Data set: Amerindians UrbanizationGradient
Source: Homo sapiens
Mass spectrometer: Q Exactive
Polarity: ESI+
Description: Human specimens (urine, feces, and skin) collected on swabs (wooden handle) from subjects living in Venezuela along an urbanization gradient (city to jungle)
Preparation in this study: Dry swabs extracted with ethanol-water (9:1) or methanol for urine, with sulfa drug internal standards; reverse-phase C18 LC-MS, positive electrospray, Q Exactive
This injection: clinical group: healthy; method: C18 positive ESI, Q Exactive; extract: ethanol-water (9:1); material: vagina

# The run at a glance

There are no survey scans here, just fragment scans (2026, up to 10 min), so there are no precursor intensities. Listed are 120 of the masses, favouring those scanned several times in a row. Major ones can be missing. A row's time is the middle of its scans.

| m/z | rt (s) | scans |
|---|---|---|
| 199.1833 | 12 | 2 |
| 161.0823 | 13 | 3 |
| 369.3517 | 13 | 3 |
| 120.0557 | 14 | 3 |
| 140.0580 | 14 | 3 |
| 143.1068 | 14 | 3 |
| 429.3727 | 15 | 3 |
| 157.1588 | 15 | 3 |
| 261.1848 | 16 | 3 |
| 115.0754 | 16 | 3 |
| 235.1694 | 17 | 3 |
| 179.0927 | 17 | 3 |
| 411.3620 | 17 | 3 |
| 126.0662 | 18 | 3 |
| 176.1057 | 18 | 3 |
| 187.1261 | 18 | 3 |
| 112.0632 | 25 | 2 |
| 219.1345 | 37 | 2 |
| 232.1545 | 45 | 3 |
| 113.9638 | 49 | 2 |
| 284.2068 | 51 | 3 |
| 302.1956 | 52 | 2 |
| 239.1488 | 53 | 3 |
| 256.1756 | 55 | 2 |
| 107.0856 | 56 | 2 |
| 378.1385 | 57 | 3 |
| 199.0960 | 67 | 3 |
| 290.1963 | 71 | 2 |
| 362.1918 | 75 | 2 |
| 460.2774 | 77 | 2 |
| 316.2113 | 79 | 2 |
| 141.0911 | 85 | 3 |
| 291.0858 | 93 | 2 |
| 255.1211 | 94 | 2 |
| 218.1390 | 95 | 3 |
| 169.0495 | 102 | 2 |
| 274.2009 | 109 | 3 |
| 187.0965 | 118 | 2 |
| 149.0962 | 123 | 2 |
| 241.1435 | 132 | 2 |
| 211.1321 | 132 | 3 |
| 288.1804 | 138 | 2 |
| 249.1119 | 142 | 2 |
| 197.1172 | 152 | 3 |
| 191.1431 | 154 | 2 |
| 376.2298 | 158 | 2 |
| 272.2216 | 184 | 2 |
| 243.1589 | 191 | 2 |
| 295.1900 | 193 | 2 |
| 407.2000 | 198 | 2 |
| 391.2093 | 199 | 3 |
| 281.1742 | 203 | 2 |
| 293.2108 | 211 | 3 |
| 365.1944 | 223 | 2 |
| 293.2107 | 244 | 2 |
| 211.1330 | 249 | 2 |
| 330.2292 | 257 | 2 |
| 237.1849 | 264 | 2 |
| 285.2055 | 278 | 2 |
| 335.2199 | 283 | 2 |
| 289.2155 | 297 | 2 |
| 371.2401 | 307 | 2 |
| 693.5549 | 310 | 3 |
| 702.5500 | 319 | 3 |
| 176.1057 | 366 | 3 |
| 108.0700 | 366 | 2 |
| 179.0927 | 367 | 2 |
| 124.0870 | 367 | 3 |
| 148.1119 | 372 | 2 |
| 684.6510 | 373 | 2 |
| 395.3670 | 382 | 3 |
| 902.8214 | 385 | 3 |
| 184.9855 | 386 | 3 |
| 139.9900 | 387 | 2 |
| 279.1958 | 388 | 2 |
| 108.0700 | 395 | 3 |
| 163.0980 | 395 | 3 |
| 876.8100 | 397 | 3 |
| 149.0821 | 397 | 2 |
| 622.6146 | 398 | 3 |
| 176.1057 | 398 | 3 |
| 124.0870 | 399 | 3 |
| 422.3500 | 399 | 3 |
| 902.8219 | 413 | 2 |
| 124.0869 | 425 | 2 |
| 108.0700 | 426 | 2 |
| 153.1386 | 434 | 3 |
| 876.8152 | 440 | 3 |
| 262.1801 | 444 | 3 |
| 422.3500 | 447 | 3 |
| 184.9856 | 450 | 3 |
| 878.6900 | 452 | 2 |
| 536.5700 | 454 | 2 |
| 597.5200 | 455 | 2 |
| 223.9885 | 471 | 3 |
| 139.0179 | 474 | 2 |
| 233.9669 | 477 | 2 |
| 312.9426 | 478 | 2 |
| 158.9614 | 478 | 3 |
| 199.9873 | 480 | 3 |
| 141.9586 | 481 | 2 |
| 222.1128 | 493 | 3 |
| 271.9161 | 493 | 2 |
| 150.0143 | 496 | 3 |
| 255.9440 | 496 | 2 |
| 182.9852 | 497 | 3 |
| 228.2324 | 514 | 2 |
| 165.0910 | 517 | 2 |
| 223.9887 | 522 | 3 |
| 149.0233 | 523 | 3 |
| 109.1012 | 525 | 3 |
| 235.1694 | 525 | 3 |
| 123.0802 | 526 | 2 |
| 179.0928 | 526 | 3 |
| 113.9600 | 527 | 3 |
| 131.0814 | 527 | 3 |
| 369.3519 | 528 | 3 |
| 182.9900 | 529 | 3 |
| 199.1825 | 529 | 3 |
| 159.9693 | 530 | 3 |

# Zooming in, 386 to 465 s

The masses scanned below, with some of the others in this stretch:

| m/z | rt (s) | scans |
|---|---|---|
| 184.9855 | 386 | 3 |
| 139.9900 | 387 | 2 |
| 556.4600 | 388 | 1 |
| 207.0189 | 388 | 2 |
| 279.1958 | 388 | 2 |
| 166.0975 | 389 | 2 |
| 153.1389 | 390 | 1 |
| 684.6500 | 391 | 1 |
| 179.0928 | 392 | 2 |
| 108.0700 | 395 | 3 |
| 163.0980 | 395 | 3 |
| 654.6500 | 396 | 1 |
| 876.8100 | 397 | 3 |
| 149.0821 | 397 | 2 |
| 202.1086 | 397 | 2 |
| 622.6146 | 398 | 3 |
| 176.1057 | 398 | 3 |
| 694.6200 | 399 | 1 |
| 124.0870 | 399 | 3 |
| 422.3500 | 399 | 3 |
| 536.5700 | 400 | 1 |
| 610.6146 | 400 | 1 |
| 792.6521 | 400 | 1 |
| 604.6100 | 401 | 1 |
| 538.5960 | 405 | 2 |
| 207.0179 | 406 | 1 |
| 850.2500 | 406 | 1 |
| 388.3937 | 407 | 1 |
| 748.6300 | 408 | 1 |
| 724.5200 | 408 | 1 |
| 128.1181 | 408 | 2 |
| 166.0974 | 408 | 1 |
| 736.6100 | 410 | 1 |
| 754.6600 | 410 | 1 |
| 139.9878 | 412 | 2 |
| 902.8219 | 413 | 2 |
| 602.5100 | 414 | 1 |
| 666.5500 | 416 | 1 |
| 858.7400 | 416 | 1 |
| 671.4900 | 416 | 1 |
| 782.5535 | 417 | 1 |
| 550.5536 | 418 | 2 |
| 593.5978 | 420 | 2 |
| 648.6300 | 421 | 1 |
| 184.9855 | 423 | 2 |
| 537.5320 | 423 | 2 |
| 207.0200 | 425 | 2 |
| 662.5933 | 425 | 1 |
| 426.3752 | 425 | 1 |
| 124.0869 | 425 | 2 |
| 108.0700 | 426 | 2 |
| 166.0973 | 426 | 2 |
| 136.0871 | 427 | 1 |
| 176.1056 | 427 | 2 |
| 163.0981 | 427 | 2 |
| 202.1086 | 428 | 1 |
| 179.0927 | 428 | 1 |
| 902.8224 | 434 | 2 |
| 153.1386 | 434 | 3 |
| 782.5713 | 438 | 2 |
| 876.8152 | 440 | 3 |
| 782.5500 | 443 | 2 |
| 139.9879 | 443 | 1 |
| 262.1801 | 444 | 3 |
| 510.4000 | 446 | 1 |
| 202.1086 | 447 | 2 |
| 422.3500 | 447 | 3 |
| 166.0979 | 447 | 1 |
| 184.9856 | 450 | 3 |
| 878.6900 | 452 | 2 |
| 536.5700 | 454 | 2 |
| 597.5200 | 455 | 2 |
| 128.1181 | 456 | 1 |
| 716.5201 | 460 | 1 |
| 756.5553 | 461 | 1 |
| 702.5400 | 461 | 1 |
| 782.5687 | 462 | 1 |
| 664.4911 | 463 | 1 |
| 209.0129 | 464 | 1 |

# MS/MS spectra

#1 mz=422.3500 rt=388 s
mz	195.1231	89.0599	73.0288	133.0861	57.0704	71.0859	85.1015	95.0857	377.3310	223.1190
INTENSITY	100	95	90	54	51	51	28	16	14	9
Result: C22H48NO6+; most likely C22H44O6 as [M+NH4]+. No structure assigned.
Assigned peaks:
223.1190 C9H19O6+
195.1231 C8H19O5+
95.0857 C7H11+
85.1015 C6H13+
73.0288 C3H5O2+
71.0859 C5H11+
57.0704 C4H9+
Candidates for C22H44O6 [M+NH4]+, with the chance of each:
CCCCCCCCCCCCCOCCOCCOCCOCCOC=O (in silico), p=20%
something else, p=80%

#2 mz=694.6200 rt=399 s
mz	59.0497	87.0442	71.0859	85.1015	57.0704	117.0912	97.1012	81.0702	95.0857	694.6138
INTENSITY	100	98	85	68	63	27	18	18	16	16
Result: C39H84NO8+; most likely C39H80O8 as [M+NH4]+. No structure assigned. Likely class: Organooxygen compounds.
Assigned peaks:
694.6138 C39H84NO8+ (precursor)
117.0912 C6H13O2+
97.1012 C7H13+
95.0857 C7H11+
87.0442 C4H7O2+
85.1015 C6H13+
81.0702 C6H9+
71.0859 C5H11+
59.0497 C3H7O+
57.0704 C4H9+
Candidates for C39H80O8 [M+NH4]+, with the chance of each:
CCCCCCCCCCCCCCCCCCOCC(C)OCC(C)OCC(C)OCC(C)OCC(C)OCC(C)OCC(C)O (in silico), p=13%
CCCCCCCCCCCCCCCCCCOC(C)COC(C)COC(C)COC(C)COC(C)COC(C)COC(C)CO, p=6%
something else, p=81%

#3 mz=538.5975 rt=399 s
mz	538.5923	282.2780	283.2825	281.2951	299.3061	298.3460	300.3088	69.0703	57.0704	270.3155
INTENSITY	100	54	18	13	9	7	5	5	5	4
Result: Fragments with one fitting formula: 69.0703 C5H9+, 57.0704 C4H9+. No confident formula. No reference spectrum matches.

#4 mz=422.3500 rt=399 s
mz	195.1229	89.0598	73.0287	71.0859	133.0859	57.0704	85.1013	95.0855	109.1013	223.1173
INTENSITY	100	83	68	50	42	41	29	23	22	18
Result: C22H48NO6+; most likely C22H44O6 as [M+NH4]+. No structure assigned.
Assigned peaks:
223.1173 C9H19O6+
195.1229 C8H19O5+
109.1013 C8H13+
95.0855 C7H11+
85.1013 C6H13+
73.0287 C3H5O2+
71.0859 C5H11+
57.0704 C4H9+
Candidates for C22H44O6 [M+NH4]+, with the chance of each:
CCCCCCCCCCCCCOCCOCCOCCOCCOC=O (in silico), p=20%
something else, p=80%

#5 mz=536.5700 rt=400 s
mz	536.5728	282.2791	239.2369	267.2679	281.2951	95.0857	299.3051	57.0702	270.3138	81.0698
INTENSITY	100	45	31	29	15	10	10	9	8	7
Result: Fragments with one fitting formula: 95.0857 C7H11+, 81.0698 C6H9+, 57.0702 C4H9+. No confident formula. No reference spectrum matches.

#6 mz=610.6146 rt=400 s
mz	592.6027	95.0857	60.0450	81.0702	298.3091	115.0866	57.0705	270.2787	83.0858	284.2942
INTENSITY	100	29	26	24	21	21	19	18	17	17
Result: Likely the lipid Cer 39:0;O2 (C39H79NO3, [M+H]+).
Assigned peaks:
592.6027 C39H78NO2+
298.3091 C19H40NO+
284.2942 C18H38NO+
270.2787 C17H36NO+
95.0857 C7H11+
83.0858 C6H11+
81.0702 C6H9+
60.0450 C2H6NO+
57.0705 C4H9+

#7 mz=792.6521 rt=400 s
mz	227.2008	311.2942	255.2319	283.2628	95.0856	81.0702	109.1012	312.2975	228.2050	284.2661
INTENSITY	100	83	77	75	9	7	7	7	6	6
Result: [M+NH4]+ of C44H86O10; a weak lead is CCCCCCCCCCCCCCCCCC(=O)OCCOCCOCCOCCOCCOCCOCCOC(=O)CCCCCCCCCCC or something close to it.
Assigned peaks:
311.2942 C20H39O2+
283.2628 C18H35O2+
255.2319 C16H31O2+
227.2008 C14H27O2+
109.1012 C8H13+
95.0856 C7H11+
81.0702 C6H9+

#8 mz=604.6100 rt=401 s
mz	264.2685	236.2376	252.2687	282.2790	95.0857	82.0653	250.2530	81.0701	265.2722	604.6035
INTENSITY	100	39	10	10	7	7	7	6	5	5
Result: Fragments with one fitting formula: 95.0857 C7H11+, 82.0653 C5H8N+, 81.0701 C6H9+. No confident formula. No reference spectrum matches.

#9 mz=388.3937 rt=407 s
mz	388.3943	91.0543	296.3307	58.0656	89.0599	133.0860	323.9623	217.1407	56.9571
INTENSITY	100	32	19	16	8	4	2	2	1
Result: N-Benzyldimethylstearyl ammonium, CCCCCCCCCCCCCCCCCC[N+](C)(C)Cc1ccccc1 or a close isomer (C27H50N, [M]+).
Assigned peaks:
388.3943 C27H50N+ (precursor)
296.3307 C20H42N+
91.0543 C7H7+
58.0656 C3H8N+

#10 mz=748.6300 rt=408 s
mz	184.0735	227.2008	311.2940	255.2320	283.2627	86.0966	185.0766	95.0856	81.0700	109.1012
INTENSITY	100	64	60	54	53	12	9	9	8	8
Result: Fragments with one fitting formula: 109.1012 C8H13+, 95.0856 C7H11+, 86.0966 C5H12N+, 81.0700 C6H9+. No confident formula. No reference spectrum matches.

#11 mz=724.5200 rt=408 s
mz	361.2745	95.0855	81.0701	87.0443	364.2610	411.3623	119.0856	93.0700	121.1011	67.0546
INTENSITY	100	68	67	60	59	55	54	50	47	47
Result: Tentative composition C39H76NNaO7P+. A better scan would help confirm this.
Assigned peaks:
361.2745 C23H37O3+
119.0856 C9H11+
95.0855 C7H11+
93.0700 C7H9+
87.0443 C4H7O2+
81.0701 C6H9+
67.0546 C5H7+

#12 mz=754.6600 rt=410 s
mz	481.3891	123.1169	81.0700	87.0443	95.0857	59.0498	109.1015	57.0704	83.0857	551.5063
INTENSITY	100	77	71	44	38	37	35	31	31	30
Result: Fragments with one fitting formula: 123.1169 C9H15+, 109.1015 C8H13+, 95.0857 C7H11+, 87.0443 C4H7O2+, 83.0857 C6H11+, 81.0700 C6H9+, 59.0498 C3H7O+, 57.0704 C4H9+. Ranked ion formulas (unconfirmed): C45H88NO7+ 0.21. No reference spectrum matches.

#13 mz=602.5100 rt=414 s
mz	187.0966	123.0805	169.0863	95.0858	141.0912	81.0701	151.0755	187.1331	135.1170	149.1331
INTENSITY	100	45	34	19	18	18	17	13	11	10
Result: C38H68NO4+; most likely C38H64O4 as [M+NH4]+. No structure assigned.
Assigned peaks:
187.1331 C10H19O3+
187.0966 C9H15O4+
169.0863 C9H13O3+
151.0755 C9H11O2+
149.1331 C11H17+
141.0912 C8H13O2+
135.1170 C10H15+
95.0858 C7H11+
81.0701 C6H9+

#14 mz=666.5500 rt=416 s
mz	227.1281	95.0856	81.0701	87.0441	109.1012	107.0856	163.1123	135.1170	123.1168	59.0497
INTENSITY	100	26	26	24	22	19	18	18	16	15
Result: Fragments with one fitting formula: 135.1170 C10H15+, 123.1168 C9H15+, 109.1012 C8H13+, 107.0856 C8H11+, 95.0856 C7H11+, 87.0441 C4H7O2+, 81.0701 C6H9+, 59.0497 C3H7O+. Ranked ion formulas (unconfirmed): C36H76NO9+ 0.41. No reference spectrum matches.

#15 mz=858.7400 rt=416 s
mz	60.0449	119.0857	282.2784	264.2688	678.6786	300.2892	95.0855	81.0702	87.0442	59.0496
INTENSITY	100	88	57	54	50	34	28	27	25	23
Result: C50H100NO9+; most likely C50H99NO9 as [M+H]+. No structure assigned.
Assigned peaks:
678.6786 C44H88NO3+
300.2892 C18H38NO2+
282.2784 C18H36NO+
264.2688 C18H34N+
119.0857 C9H11+
95.0855 C7H11+
87.0442 C4H7O2+
81.0702 C6H9+
60.0449 C2H6NO+
59.0496 C3H7O+

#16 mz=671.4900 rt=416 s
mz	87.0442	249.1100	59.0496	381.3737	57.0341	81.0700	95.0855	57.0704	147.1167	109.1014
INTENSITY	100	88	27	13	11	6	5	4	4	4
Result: Tentative composition C39H68NaO7+. Another ion of the same compound would help confirm this.
Assigned peaks:
381.3737 C25H49O2+
249.1100 C12H18NaO4+
147.1167 C11H15+
95.0855 C7H11+
87.0442 C4H7O2+
81.0700 C6H9+
59.0496 C3H7O+
57.0704 C4H9+
57.0341 C3H5O+

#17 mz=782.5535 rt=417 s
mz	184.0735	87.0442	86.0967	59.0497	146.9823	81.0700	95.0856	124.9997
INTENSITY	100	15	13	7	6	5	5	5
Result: Fragments with one fitting formula: 87.0442 C4H7O2+, 86.0967 C5H12N+, 81.0700 C6H9+, 59.0497 C3H7O+. No confident formula. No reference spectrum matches.

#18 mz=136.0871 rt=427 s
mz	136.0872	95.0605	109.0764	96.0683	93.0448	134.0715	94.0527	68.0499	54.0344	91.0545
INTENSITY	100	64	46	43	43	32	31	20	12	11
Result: The ion is C7H10N3+.
Assigned peaks:
136.0872 C7H10N3+ (precursor)
109.0764 C6H9N2+
95.0605 C5H7N2+
94.0527 C5H6N2+•
93.0448 C5H5N2+
68.0499 C4H6N+
54.0344 C3H4N+

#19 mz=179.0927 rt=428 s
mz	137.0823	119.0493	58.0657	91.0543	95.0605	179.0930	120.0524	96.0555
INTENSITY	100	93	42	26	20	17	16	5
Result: The ion is C8H11N4O+.
Assigned peaks:
179.0930 C8H11N4O+ (precursor)
137.0823 C6H9N4+
96.0555 C4H6N3+
95.0605 C5H7N2+
58.0657 C3H8N+

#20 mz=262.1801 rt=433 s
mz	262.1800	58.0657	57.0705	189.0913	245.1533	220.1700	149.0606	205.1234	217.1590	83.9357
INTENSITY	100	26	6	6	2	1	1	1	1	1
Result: The ion is C16H24NO2+.
Assigned peaks:
262.1800 C16H24NO2+ (precursor)
245.1533 C16H21O2+
220.1700 C14H22NO+
217.1590 C15H21O+
205.1234 C13H17O2+
189.0913 C12H13O2+
149.0606 C9H9O2+
58.0657 C3H8N+
57.0705 C4H9+

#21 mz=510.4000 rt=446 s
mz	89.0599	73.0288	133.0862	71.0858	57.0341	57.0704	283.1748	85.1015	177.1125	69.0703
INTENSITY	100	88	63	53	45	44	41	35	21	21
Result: C26H56NO8+; most likely C26H52O8 as [M+NH4]+. No structure assigned.
Assigned peaks:
283.1748 C12H27O7+
177.1125 C8H17O4+
89.0599 C4H9O2+
85.1015 C6H13+
73.0288 C3H5O2+
71.0858 C5H11+
69.0703 C5H9+
57.0704 C4H9+
57.0341 C3H5O+

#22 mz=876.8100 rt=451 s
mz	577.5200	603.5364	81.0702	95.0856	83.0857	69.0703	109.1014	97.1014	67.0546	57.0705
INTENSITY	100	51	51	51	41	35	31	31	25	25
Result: C55H106NO6+; most likely C55H102O6 as [M+NH4]+. No structure assigned.
Assigned peaks:
603.5364 C39H71O4+
577.5200 C37H69O4+
109.1014 C8H13+
97.1014 C7H13+
95.0856 C7H11+
83.0857 C6H11+
81.0702 C6H9+
69.0703 C5H9+
67.0546 C5H7+
57.0705 C4H9+

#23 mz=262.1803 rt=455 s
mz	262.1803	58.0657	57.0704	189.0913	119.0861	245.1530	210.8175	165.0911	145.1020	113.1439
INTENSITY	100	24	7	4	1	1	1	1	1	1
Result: The ion is C16H24NO2+.
Assigned peaks:
262.1803 C16H24NO2+ (precursor)
245.1530 C16H21O2+
189.0913 C12H13O2+
165.0911 C10H13O2+
119.0861 C9H11+
58.0657 C3H8N+
57.0704 C4H9+

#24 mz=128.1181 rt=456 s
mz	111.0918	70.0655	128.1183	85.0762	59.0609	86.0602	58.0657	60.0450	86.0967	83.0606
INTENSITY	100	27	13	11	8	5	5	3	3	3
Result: The ion is C6H14N3+.
Assigned peaks:
128.1183 C6H14N3+ (precursor)
111.0918 C6H11N2+
85.0762 C4H9N2+
70.0655 C4H8N+
59.0609 C2H7N2+
58.0657 C3H8N+
Candidates for C6H13N3 [M+H]+, with the chance of each:
2-(2-methyl-4,5-dihydroimidazol-1-yl)ethanamine, CC1=NCCN1CCN, p=10%
something else, p=90%

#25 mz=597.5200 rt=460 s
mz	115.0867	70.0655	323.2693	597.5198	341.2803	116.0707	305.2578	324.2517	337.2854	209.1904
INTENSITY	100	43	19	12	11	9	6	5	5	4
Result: C35H69N2O5+; most likely C35H68N2O5 as [M+H]+. No structure assigned.
Assigned peaks:
597.5198 C35H69N2O5+ (precursor)
341.2803 C19H37N2O3+
337.2854 C20H37N2O2+
324.2517 C19H34NO3+
323.2693 C19H35N2O2+
305.2578 C19H33N2O+
116.0707 C5H10NO2+
115.0867 C5H11N2O+
70.0655 C4H8N+
Candidates for C35H68N2O5 [M+H]+, with the chance of each:
CCCCCCCCCCCCCCCC(=O)OC(CCCCCCCCCCC)CC(=O)NC(CCCN)C(=O)O (in silico), p=17%
CCCCCCCCCCCCCCCC(=O)OC(CCCCCC)CCCCCCC(=O)NC(CCCN)C(=O)O, p=13%
something else, p=70%

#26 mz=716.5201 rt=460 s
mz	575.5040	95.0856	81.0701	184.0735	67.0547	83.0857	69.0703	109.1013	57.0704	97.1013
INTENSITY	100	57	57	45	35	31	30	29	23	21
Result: The ion is C39H75NO8P+.
Assigned peaks:
575.5040 C37H67O4+
184.0735 C5H15NO4P+
109.1013 C8H13+
97.1013 C7H13+
95.0856 C7H11+
83.0857 C6H11+
81.0701 C6H9+
69.0703 C5H9+
67.0547 C5H7+
57.0704 C4H9+

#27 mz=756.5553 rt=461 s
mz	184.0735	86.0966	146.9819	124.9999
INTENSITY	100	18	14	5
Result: Lipid PC 34:3 (C42H78NO8P, [M+H]+); chains and positions are not fixed.
Assigned peaks:
184.0735 C5H15NO4P+
124.9999 C2H6O4P+
86.0966 C5H12N+

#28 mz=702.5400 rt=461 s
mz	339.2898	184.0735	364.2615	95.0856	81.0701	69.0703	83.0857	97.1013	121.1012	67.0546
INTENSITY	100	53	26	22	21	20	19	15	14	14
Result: The ion is C39H77NO7P+.
Assigned peaks:
339.2898 C21H39O3+
184.0735 C5H15NO4P+
97.1013 C7H13+
95.0856 C7H11+
83.0857 C6H11+
81.0701 C6H9+
69.0703 C5H9+
67.0546 C5H7+

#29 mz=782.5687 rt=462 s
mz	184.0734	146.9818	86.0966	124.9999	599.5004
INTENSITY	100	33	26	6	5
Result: The ion is C42H82NNaO8P+. Likely class: Glycerophospholipids.
Assigned peaks:
146.9818 C2H5NaO4P+
86.0966 C5H12N+

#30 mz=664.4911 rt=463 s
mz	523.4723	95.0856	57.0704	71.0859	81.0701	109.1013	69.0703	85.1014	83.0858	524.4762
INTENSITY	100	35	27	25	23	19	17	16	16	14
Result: Level 3: PE 30:0 | C35H70NO8P | [M+H]+.
Assigned peaks:
523.4723 C33H63O4+
109.1013 C8H13+
95.0856 C7H11+
85.1014 C6H13+
83.0858 C6H11+
81.0701 C6H9+
71.0859 C5H11+
69.0703 C5H9+
57.0704 C4H9+

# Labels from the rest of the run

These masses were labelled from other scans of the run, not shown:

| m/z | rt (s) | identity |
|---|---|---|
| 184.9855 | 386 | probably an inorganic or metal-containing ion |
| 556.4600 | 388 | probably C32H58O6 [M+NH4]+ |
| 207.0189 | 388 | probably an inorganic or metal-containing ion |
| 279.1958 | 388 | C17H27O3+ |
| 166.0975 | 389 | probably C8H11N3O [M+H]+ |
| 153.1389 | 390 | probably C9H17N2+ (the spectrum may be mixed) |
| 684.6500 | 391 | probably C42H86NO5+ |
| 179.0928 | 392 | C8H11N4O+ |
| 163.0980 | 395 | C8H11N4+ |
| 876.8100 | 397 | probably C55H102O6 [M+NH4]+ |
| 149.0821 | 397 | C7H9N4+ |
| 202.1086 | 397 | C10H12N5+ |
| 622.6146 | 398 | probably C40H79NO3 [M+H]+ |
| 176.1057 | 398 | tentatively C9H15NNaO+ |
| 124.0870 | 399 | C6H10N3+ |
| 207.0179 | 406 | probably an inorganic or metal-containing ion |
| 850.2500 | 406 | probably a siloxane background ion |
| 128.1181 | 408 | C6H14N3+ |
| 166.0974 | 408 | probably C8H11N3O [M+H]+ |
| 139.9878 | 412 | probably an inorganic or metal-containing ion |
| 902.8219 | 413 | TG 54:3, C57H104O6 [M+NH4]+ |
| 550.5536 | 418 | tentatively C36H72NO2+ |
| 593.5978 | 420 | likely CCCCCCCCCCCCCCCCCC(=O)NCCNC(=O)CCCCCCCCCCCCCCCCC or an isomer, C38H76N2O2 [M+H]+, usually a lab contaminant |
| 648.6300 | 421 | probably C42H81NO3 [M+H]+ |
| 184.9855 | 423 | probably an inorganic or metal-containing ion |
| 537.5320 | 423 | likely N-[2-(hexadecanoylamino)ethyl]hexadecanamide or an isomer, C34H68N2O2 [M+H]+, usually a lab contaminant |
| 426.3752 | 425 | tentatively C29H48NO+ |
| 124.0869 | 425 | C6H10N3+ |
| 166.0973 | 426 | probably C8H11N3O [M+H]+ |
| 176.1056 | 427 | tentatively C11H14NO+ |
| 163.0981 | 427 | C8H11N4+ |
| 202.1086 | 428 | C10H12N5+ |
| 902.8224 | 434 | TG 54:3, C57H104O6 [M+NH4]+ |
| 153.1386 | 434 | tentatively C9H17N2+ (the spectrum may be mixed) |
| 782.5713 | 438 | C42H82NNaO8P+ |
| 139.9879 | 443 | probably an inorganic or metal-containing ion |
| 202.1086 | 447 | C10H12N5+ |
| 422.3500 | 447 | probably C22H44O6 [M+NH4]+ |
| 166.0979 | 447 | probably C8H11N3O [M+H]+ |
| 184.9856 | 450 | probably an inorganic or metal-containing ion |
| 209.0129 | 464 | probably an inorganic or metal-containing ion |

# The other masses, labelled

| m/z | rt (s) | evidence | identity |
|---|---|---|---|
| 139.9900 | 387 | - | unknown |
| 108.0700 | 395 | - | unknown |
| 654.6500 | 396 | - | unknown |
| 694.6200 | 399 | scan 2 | probably C39H80O8 [M+NH4]+ |
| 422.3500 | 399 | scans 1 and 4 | probably C22H44O6 [M+NH4]+ |
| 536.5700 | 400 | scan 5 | unknown |
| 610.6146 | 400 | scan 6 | likely Cer 39:0;O2, C39H79NO3 [M+H]+ |
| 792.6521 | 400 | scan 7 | tentatively CCCCCCCCCCCCCCCCCC(=O)OCCOCCOCCOCCOCCOCCOCCOC(=O)CCCCCCCCCCC or an isomer, C44H86O10 [M+NH4]+, usually a lab contaminant |
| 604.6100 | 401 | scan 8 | unknown |
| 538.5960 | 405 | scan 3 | unknown |
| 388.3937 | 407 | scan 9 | N-Benzyldimethylstearyl ammonium or an isomer, C27H50N [M]+, usually a lab contaminant |
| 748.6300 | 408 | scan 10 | unknown |
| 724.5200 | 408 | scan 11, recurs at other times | tentatively C39H76NNaO7P+ (perhaps background, or a peak's tail) |
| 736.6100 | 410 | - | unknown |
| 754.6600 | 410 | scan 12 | unknown |
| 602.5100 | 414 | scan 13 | probably C38H64O4 [M+NH4]+ |
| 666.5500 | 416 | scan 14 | unknown |
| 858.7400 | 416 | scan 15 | probably C50H99NO9 [M+H]+ |
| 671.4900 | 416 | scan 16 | tentatively C39H68NaO7+ |
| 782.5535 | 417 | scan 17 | unknown |
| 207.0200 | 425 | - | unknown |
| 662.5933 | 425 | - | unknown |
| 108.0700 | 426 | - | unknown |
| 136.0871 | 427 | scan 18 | C7H10N3+ |
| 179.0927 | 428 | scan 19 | C8H11N4O+ |
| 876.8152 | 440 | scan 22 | probably C55H102O6 [M+NH4]+ |
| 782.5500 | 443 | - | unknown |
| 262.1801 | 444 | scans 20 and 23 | C16H24NO2+ |
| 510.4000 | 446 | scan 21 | probably C26H52O8 [M+NH4]+ |
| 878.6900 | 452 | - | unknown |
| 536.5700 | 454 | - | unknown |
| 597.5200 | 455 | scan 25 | probably C35H68N2O5 [M+H]+ |
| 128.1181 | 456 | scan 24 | C6H14N3+ |
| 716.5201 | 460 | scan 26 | C39H75NO8P+ |
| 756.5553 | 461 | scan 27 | PC 34:3, C42H78NO8P [M+H]+ |
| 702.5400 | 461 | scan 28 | C39H77NO7P+ |
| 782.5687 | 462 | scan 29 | C42H82NNaO8P+ |
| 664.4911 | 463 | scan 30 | PE 30:0, C35H70NO8P [M+H]+ |